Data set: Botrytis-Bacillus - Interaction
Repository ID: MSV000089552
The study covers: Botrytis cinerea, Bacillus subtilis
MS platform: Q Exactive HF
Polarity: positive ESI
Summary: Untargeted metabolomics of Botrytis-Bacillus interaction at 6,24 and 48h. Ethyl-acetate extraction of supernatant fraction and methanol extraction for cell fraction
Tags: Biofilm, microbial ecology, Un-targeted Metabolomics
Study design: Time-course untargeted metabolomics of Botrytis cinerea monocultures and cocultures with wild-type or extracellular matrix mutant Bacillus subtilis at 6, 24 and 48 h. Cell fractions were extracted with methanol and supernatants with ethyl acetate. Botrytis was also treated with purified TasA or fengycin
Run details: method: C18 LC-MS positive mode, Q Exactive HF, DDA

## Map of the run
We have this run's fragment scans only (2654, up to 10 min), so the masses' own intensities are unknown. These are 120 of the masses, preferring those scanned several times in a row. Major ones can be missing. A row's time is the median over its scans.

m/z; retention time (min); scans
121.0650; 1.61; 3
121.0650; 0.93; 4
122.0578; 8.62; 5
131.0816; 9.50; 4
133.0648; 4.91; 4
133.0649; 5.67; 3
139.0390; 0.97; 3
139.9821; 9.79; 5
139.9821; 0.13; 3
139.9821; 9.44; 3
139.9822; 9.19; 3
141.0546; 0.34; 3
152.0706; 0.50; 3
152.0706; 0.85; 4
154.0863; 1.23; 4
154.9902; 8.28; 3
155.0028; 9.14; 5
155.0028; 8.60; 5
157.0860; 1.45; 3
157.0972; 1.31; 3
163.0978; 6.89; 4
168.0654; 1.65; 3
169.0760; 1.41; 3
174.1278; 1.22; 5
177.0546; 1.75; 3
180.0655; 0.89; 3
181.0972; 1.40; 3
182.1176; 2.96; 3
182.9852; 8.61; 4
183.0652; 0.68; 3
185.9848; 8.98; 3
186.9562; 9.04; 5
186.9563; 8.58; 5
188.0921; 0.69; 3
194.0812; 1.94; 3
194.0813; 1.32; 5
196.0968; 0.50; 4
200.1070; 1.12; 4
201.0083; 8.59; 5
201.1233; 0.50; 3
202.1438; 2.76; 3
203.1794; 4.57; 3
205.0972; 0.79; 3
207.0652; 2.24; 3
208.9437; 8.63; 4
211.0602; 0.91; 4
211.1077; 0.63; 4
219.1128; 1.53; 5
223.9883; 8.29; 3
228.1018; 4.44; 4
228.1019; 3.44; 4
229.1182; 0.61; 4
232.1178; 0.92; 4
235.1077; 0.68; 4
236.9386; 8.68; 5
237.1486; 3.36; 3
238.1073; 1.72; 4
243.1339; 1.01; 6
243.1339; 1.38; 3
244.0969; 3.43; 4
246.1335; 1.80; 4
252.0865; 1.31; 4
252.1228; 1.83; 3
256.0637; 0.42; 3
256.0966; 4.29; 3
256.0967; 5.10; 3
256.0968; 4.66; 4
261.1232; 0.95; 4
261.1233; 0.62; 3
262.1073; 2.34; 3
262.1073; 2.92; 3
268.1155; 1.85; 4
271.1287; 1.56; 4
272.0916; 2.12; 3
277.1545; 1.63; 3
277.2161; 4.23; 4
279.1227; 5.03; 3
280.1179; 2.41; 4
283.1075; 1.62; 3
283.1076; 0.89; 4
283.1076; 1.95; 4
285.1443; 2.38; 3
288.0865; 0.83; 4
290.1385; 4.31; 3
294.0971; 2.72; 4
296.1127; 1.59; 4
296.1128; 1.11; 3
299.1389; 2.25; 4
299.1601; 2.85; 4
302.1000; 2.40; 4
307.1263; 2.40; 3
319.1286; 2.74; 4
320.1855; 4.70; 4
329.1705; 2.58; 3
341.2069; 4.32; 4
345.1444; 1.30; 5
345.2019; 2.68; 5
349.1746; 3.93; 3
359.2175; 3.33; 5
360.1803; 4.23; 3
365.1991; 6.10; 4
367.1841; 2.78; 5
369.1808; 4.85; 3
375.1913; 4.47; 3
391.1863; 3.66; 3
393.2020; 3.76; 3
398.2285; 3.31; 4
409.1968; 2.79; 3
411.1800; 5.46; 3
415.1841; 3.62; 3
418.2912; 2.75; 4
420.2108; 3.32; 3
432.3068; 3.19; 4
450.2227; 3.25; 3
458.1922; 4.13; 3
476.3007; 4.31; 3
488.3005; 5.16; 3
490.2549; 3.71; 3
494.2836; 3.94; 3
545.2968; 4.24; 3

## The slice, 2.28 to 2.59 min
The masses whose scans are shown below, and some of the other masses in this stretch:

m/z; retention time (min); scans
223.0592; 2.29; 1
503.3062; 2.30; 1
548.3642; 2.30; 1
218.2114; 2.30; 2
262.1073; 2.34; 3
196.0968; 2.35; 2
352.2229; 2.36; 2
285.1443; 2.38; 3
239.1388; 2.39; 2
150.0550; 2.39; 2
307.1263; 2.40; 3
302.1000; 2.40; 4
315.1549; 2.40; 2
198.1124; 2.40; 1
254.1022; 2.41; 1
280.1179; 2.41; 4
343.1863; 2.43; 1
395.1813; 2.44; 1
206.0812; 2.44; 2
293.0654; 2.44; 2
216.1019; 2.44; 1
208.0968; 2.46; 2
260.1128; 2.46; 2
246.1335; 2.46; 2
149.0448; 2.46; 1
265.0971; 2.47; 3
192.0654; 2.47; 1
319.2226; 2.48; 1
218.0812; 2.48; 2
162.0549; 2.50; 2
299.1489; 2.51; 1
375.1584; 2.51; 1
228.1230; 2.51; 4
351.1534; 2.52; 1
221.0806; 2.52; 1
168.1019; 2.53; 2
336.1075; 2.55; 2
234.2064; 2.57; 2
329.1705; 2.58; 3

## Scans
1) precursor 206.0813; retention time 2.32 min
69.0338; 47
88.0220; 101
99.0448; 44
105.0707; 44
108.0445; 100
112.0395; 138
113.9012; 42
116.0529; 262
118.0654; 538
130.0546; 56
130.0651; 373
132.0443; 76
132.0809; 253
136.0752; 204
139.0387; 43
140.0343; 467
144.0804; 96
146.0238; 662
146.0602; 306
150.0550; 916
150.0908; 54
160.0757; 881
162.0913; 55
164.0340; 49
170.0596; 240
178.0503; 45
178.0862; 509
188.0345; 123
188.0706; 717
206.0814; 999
Composition C11H12NO3+; not identified further. Estimated probability 1.00.
Peak assignments: 206.0814: precursor; 188.0706: C11H10NO2+ (loss of H2O); 178.0862: C10H12NO2+ (loss of CO); 178.0503: C9H8NO3+ (loss of C2H4); 170.0596: C11H8NO+ (loss of 2 H2O); 164.0340: C8H6NO3+ (loss of C3H6); 162.0913: C10H12NO+ (loss of CO2); 160.0757: C10H10NO+ (loss of CH2O2); 150.0908: C9H12NO+ (loss of C2O2); 150.0550: C8H8NO2+ (loss of C3H4O); 146.0602: C9H8NO+ (loss of C2H4O2); 144.0804: C10H10N+ (loss of CH2O3); 140.0343: C6H6NO3+ (loss of C5H6); 139.0387: C7H7O3+ (loss of C4H5N); 136.0752: C8H10NO+ (loss of C3H2O2); 132.0809: C9H10N+ (loss of C2H2O3); 132.0443: C8H6NO+ (loss of C3H6O2); 130.0651: C9H8N+ (loss of C2H4O3); 118.0654: C8H8N+ (loss of C3H4O3); 112.0395: C5H6NO2+ (loss of C6H6O); 108.0445: C6H6NO+ (loss of C5H6O2); 105.0707: C8H9+; 99.0448: C5H7O2+; 69.0338: C4H5O+

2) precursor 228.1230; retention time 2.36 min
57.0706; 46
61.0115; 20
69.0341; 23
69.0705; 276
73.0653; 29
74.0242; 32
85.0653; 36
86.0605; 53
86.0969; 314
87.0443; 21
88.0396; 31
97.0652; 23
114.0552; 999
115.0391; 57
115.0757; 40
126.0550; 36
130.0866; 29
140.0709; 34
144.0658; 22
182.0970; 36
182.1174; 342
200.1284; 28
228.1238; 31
Composition C11H18NO4+; not identified further. Estimated probability 1.00. Likely class: Carboxylic acids and derivatives.
Chance of each structure: CCC(C)C(C(=O)O)N1C(=O)CC(C)C1=O as [M+H]+, p=0.06; CCC(C)C(NC(=O)C(C)CC(=O)O)C(=O)O as [M+H-H2O]+ (in silico), p=0.04; not listed, p=0.90
Peak assignments: 228.1238: precursor; 182.1174: C10H16NO2+ (loss of CH2O2); 115.0757: C6H11O2+; 115.0391: C5H7O3+; 114.0552: C5H8NO2+; 86.0969: C5H12N+; 86.0605: C4H8NO+; 69.0705: C5H9+; 57.0706: C4H9+

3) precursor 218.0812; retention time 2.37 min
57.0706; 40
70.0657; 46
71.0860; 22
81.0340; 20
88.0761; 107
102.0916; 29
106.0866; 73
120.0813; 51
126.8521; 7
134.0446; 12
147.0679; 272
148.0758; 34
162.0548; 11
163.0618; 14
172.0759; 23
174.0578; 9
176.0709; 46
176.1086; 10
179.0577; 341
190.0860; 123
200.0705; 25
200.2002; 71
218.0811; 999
Composition C12H12NO3+; not identified further. Estimated probability 0.99.
Peak assignments: 218.0811: precursor; 200.0705: C12H10NO2+ (loss of H2O); 190.0860: C11H12NO2+ (loss of CO); 179.0577: C9H9NO3+•; 176.0709: C10H10NO2+ (loss of C2H2O); 172.0759: C11H10NO+ (loss of CH2O2); 148.0758: C9H10NO+ (loss of C3H2O2); 147.0679: C9H9NO+•; 120.0813: C8H10N+ (loss of C4H2O3); 81.0340: C5H5O+; 70.0657: C4H8N+

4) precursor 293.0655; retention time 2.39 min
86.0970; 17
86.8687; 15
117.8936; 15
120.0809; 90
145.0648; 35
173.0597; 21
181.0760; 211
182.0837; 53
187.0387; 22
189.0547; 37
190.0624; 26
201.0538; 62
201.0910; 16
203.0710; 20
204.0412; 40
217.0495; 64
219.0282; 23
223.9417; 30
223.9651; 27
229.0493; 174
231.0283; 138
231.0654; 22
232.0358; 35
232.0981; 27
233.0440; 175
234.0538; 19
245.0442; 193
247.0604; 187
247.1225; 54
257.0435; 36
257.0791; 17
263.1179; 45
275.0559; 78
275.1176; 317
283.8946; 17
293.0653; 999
Precursor loses H2O to 275.0559, CH2O2 to 247.0604, C2H4O2 to 233.0440, CH2O2 + H2O to 229.0493. Low-mass fragments fit 86.0970 C5H12N+. Formula: undetermined. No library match.

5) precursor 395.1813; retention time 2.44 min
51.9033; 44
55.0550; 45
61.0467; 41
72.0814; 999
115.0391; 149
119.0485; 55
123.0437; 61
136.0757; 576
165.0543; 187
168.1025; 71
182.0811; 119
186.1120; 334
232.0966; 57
Low-mass fragments fit 168.1025 C9H14NO2+, 136.0757 C8H10NO+, 115.0391 C5H7O3+, 72.0814 C4H10N+. Possible markers: 136.0757 (tyrosine immonium). Formula: undetermined. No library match.

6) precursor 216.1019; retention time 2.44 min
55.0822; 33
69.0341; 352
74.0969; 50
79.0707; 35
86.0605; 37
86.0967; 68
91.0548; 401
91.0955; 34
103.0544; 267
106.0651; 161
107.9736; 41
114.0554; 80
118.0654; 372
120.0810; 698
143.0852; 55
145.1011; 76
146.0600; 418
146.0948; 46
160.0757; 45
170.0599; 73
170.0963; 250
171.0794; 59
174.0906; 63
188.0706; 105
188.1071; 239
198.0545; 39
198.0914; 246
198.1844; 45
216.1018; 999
Composition C13H14NO2+; not identified further. Estimated probability 1.00.
Peak assignments: 216.1018: precursor; 198.0914: C13H12NO+ (loss of H2O); 188.1071: C12H14NO+ (loss of CO); 188.0706: C11H10NO2+ (loss of C2H4); 170.0963: C12H12N+ (loss of CH2O2); 170.0599: C11H8NO+ (loss of C2H6O); 160.0757: C10H10NO+ (loss of C3H4O); 146.0600: C9H8NO+ (loss of C4H6O); 145.1011: C11H13+ (loss of C2HNO2); 143.0852: C11H11+ (loss of C2H3NO2); 120.0810: C8H10N+ (loss of C5H4O2); 118.0654: C8H8N+ (loss of C5H6O2); 114.0554: C5H8NO2+; 106.0651: C7H8N+; 103.0544: C8H7+; 91.0548: C7H7+; 86.0605: C4H8NO+; 69.0341: C4H5O+

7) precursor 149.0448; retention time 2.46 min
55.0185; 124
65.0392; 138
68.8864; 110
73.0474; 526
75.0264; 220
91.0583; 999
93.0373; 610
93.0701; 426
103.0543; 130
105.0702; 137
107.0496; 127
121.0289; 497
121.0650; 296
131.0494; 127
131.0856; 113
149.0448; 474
Formula: undetermined. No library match.

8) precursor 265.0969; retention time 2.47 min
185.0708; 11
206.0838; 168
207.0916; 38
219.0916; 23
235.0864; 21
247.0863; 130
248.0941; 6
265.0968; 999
[M+H]+ of C16H12N2O2, probably Perlolyrine, OCc1ccc(-c2nccc3c2[nH]c2ccccc23)o1. Estimated probability 0.73.
Chance of each structure for C16H12N2O2 [M+H]+: Perlolyrine, OCc1ccc(-c2nccc3c2[nH]c2ccccc23)o1, p=0.73; not listed, p=0.27
Peak assignments: 265.0968: precursor; 247.0863: C16H11N2O+ (loss of H2O); 235.0864: C15H11N2O+ (loss of CH2O); 219.0916: C15H11N2+ (loss of CH2O2); 207.0916: C14H11N2+ (loss of C2H2O2); 206.0838: C14H10N2+•; 185.0708: C11H9N2O+ (loss of C5H4O)

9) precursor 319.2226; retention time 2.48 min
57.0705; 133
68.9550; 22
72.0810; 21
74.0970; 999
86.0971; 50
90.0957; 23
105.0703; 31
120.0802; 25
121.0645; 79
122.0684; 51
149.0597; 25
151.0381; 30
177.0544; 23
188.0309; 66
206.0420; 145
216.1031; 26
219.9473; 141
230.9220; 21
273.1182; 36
Low-mass fragments fit 74.0970 C4H12N+. Candidate ion formulas, none certain: C15H31N2O5+, score 0.22. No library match.

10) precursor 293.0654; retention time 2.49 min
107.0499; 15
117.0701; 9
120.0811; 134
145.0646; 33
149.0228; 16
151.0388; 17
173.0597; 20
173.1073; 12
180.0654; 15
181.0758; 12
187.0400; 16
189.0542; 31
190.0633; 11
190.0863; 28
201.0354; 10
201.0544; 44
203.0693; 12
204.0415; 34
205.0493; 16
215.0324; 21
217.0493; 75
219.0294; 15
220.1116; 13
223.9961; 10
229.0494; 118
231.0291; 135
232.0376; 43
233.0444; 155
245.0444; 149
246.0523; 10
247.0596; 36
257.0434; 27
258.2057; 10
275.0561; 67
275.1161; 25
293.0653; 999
Formula only (level 4): C14H12O7, [M+H]+.
Peak assignments: 293.0653: precursor; 275.0561: C14H11O6+ (loss of H2O); 247.0596: C13H11O5+ (loss of CH2O2); 245.0444: C13H9O5+ (loss of CH4O2); 233.0444: C12H9O5+ (loss of C2H4O2); 232.0376: C12H8O5+•; 231.0291: C12H7O5+ (loss of C2H6O2); 229.0494: C13H9O4+ (loss of CH2O2 + H2O); 219.0294: C11H7O5+ (loss of C3H6O2); 217.0493: C12H9O4+ (loss of C2H4O3); 205.0493: C11H9O4+ (loss of C3H4O3); 204.0415: C11H8O4+•; 201.0544: C12H9O3+ (loss of C2H4O4); 189.0542: C11H9O3+; 187.0400: C11H7O3+; 173.0597: C11H9O2+; 151.0388: C8H7O3+; 149.0228: C8H5O3+; 145.0646: C10H9O+; 117.0701: C9H9+; 107.0499: C7H7O+

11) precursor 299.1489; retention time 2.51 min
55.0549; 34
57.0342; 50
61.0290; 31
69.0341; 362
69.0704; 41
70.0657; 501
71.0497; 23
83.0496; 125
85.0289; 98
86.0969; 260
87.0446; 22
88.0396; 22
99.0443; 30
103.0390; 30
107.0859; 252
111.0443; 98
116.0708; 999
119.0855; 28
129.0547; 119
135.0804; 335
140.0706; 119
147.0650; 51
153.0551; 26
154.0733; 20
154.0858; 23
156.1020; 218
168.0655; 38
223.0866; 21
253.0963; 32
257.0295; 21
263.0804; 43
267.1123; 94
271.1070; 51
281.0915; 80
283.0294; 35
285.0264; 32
Low-mass fragments fit 156.1020 C8H14NO2+, 140.0706 C7H10NO2+, 135.0804 C9H11O+, 129.0547 C6H9O3+, 116.0708 C5H10NO2+, 111.0443 C6H7O2+, 107.0859 C8H11+, 86.0969 C5H12N+, 85.0289 C4H5O2+, 83.0496 C5H7O+, 70.0657 C4H8N+, 69.0341 C4H5O+. Possible markers: 86.0969 (leucine or isoleucine immonium), 70.0657 (proline immonium). Formula: undetermined. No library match.

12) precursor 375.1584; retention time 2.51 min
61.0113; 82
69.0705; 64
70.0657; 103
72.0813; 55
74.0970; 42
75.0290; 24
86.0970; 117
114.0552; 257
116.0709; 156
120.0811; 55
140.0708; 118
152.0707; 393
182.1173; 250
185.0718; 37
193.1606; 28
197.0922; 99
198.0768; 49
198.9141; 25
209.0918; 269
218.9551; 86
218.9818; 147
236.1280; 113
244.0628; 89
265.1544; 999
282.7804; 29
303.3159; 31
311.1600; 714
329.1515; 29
Candidate ion formulas, none certain: C16H27N2O6S+, score 0.85. If right, neutral C16H26N2O6S, [M+H]+. Under C16H27N2O6S+: fragments: 311.1600 C15H23N2O5+, 265.1544 C14H21N2O3+, 236.1280 C13H18NO3+, 209.0918 C10H13N2O3+, 198.0768 C9H12NO4+, 197.0922 C9H13N2O3+, 182.1173 C10H16NO2+, 152.0707 C8H10NO2+, 140.0708 C7H10NO2+, 120.0811 C8H10N+, 116.0709 C5H10NO2+, 114.0552 C5H8NO2+, 86.0970 C5H12N+, 74.0970 C4H12N+, 72.0813 C4H10N+, 70.0657 C4H8N+, 69.0705 C5H9+, 61.0113 C2H5S+. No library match.

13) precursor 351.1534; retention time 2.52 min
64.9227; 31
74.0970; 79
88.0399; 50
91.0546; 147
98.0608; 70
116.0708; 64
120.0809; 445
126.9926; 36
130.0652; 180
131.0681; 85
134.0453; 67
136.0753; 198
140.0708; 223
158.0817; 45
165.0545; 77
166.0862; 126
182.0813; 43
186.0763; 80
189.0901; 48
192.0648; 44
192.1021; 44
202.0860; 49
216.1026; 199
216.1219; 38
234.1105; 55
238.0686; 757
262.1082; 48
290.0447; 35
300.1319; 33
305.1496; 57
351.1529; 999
C15H24N2NaO6+; most likely C15H24N2O6 as [M+Na]+. No structure assigned. This ion alone may not settle the call. Estimated probability 0.71.
Peak assignments: 351.1529: precursor; 262.1082: C14H16NO4+; 238.0686: C9H13NNaO5+; 234.1105: C11H17NNaO3+; 216.1219: C8H19NNaO4+; 216.1026: C13H14NO2+; 202.0860: C12H12NO2+; 192.1021: C11H14NO2+; 186.0763: C8H12NO4+; 182.0813: C9H12NO3+; 166.0862: C9H12NO2+; 165.0545: C9H9O3+; 158.0817: C7H12NO3+; 140.0708: C7H10NO2+; 136.0753: C8H10NO+; 134.0453: C4H8NO4+; 130.0652: C9H8N+; 120.0809: C8H10N+; 116.0708: C5H10NO2+; 98.0608: C5H8NO+; 91.0546: C7H7+; 88.0399: C3H6NO2+; 74.0970: C4H12N+

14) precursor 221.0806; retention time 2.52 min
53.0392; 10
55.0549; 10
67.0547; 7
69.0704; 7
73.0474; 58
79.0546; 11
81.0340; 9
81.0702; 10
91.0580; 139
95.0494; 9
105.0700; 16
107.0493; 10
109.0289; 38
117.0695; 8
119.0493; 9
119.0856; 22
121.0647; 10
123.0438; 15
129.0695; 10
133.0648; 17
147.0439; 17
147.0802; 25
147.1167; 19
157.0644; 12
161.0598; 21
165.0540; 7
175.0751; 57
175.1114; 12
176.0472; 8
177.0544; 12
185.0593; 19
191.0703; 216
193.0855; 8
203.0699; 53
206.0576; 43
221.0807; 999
C12H13O4+; most likely C12H12O4 as [M+H]+. No structure assigned. Estimated probability 0.89.
Peak assignments: 221.0807: precursor; 206.0576: C11H10O4+•; 203.0699: C12H11O3+ (loss of H2O); 191.0703: C11H11O3+ (loss of CH2O); 185.0593: C12H9O2+ (loss of 2 H2O); 177.0544: C10H9O3+ (loss of C2H4O); 175.0751: C11H11O2+ (loss of CH2O2); 161.0598: C10H9O2+ (loss of C2H4O2); 157.0644: C11H9O+ (loss of CH2O2 + H2O); 147.0802: C10H11O+ (loss of C2H2O3); 147.0439: C9H7O2+ (loss of C3H6O2); 133.0648: C9H9O+ (loss of C3H4O3); 129.0695: C10H9+ (loss of C2H4O4); 123.0438: C7H7O2+ (loss of C5H6O2); 121.0647: C8H9O+; 119.0856: C9H11+; 119.0493: C8H7O+; 109.0289: C6H5O2+; 107.0493: C7H7O+; 105.0700: C8H9+; 95.0494: C6H7O+; 81.0702: C6H9+; 81.0340: C5H5O+; 79.0546: C6H7+; 55.0549: C4H7+; 53.0392: C4H5+

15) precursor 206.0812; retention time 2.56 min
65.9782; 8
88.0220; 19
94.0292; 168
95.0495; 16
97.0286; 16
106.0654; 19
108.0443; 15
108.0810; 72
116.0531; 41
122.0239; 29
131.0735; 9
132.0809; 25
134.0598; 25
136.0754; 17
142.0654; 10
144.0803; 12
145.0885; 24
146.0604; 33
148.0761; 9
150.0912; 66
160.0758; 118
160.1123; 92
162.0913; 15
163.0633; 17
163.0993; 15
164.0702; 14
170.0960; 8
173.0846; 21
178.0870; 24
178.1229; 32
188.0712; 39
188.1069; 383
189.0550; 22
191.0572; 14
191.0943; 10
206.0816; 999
Composition C11H12NO3+; not identified further.

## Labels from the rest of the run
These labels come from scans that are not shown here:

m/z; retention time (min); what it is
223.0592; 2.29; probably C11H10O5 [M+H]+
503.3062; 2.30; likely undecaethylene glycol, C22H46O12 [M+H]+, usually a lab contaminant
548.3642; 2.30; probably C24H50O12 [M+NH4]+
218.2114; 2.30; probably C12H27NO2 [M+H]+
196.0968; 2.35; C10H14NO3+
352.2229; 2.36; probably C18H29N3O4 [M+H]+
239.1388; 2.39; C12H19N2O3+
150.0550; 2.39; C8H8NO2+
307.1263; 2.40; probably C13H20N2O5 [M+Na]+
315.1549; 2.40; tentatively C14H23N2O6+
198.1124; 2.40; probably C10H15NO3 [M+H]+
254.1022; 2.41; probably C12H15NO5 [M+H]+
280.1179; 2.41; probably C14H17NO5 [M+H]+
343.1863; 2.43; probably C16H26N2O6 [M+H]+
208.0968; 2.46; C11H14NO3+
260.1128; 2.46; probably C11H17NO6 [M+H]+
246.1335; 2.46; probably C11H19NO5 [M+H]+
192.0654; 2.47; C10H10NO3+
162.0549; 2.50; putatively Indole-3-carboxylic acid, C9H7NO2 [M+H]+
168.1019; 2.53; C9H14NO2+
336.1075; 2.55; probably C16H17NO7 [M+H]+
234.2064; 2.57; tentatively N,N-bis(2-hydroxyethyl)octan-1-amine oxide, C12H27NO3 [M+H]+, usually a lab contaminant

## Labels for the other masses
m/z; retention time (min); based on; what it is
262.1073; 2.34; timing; probably [M+H-H2O]+ of the molecule that gives 280.1179 (C14H17NO5)
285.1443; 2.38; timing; probably [M+H]+ of the molecule that gives 307.1263 (C13H20N2O5)
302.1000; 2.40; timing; probably [M+Na]+ of the molecule that gives 280.1179 (C14H17NO5)
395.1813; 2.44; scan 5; unlabelled
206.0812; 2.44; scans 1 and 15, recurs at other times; C11H12NO3+ (perhaps background, or a peak's tail)
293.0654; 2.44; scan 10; probably C14H12O7 [M+H]+
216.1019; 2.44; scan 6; C13H14NO2+
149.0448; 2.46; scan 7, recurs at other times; unlabelled (perhaps background, or a peak's tail)
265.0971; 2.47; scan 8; likely Perlolyrine, C16H12N2O2 [M+H]+
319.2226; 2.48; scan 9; unlabelled
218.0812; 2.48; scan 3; C12H12NO3+
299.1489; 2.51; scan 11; unlabelled
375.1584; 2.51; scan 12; unlabelled
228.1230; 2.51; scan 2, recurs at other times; C11H18NO4+ (perhaps background, or a peak's tail)
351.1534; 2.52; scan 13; probably C15H24N2O6 [M+Na]+
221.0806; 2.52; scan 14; probably C12H12O4 [M+H]+
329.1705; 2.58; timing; probably [M+H]+ of the molecule that gives 351.1534 (C15H24N2O6)

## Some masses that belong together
- At 2.40 min, 2 masses probably come from one molecule, C13H20N2O5: 307.1263 [M+Na]+ and 285.1443 [M+H]+.
- At 2.41 min, 3 masses probably come from one molecule, C14H17NO5: 280.1179 [M+H]+, 302.1000 [M+Na]+ and 262.1073 [M+H-H2O]+.
- At 2.52 min, 2 masses probably come from one molecule, C15H24N2O6: 351.1534 [M+Na]+ and 329.1705 [M+H]+.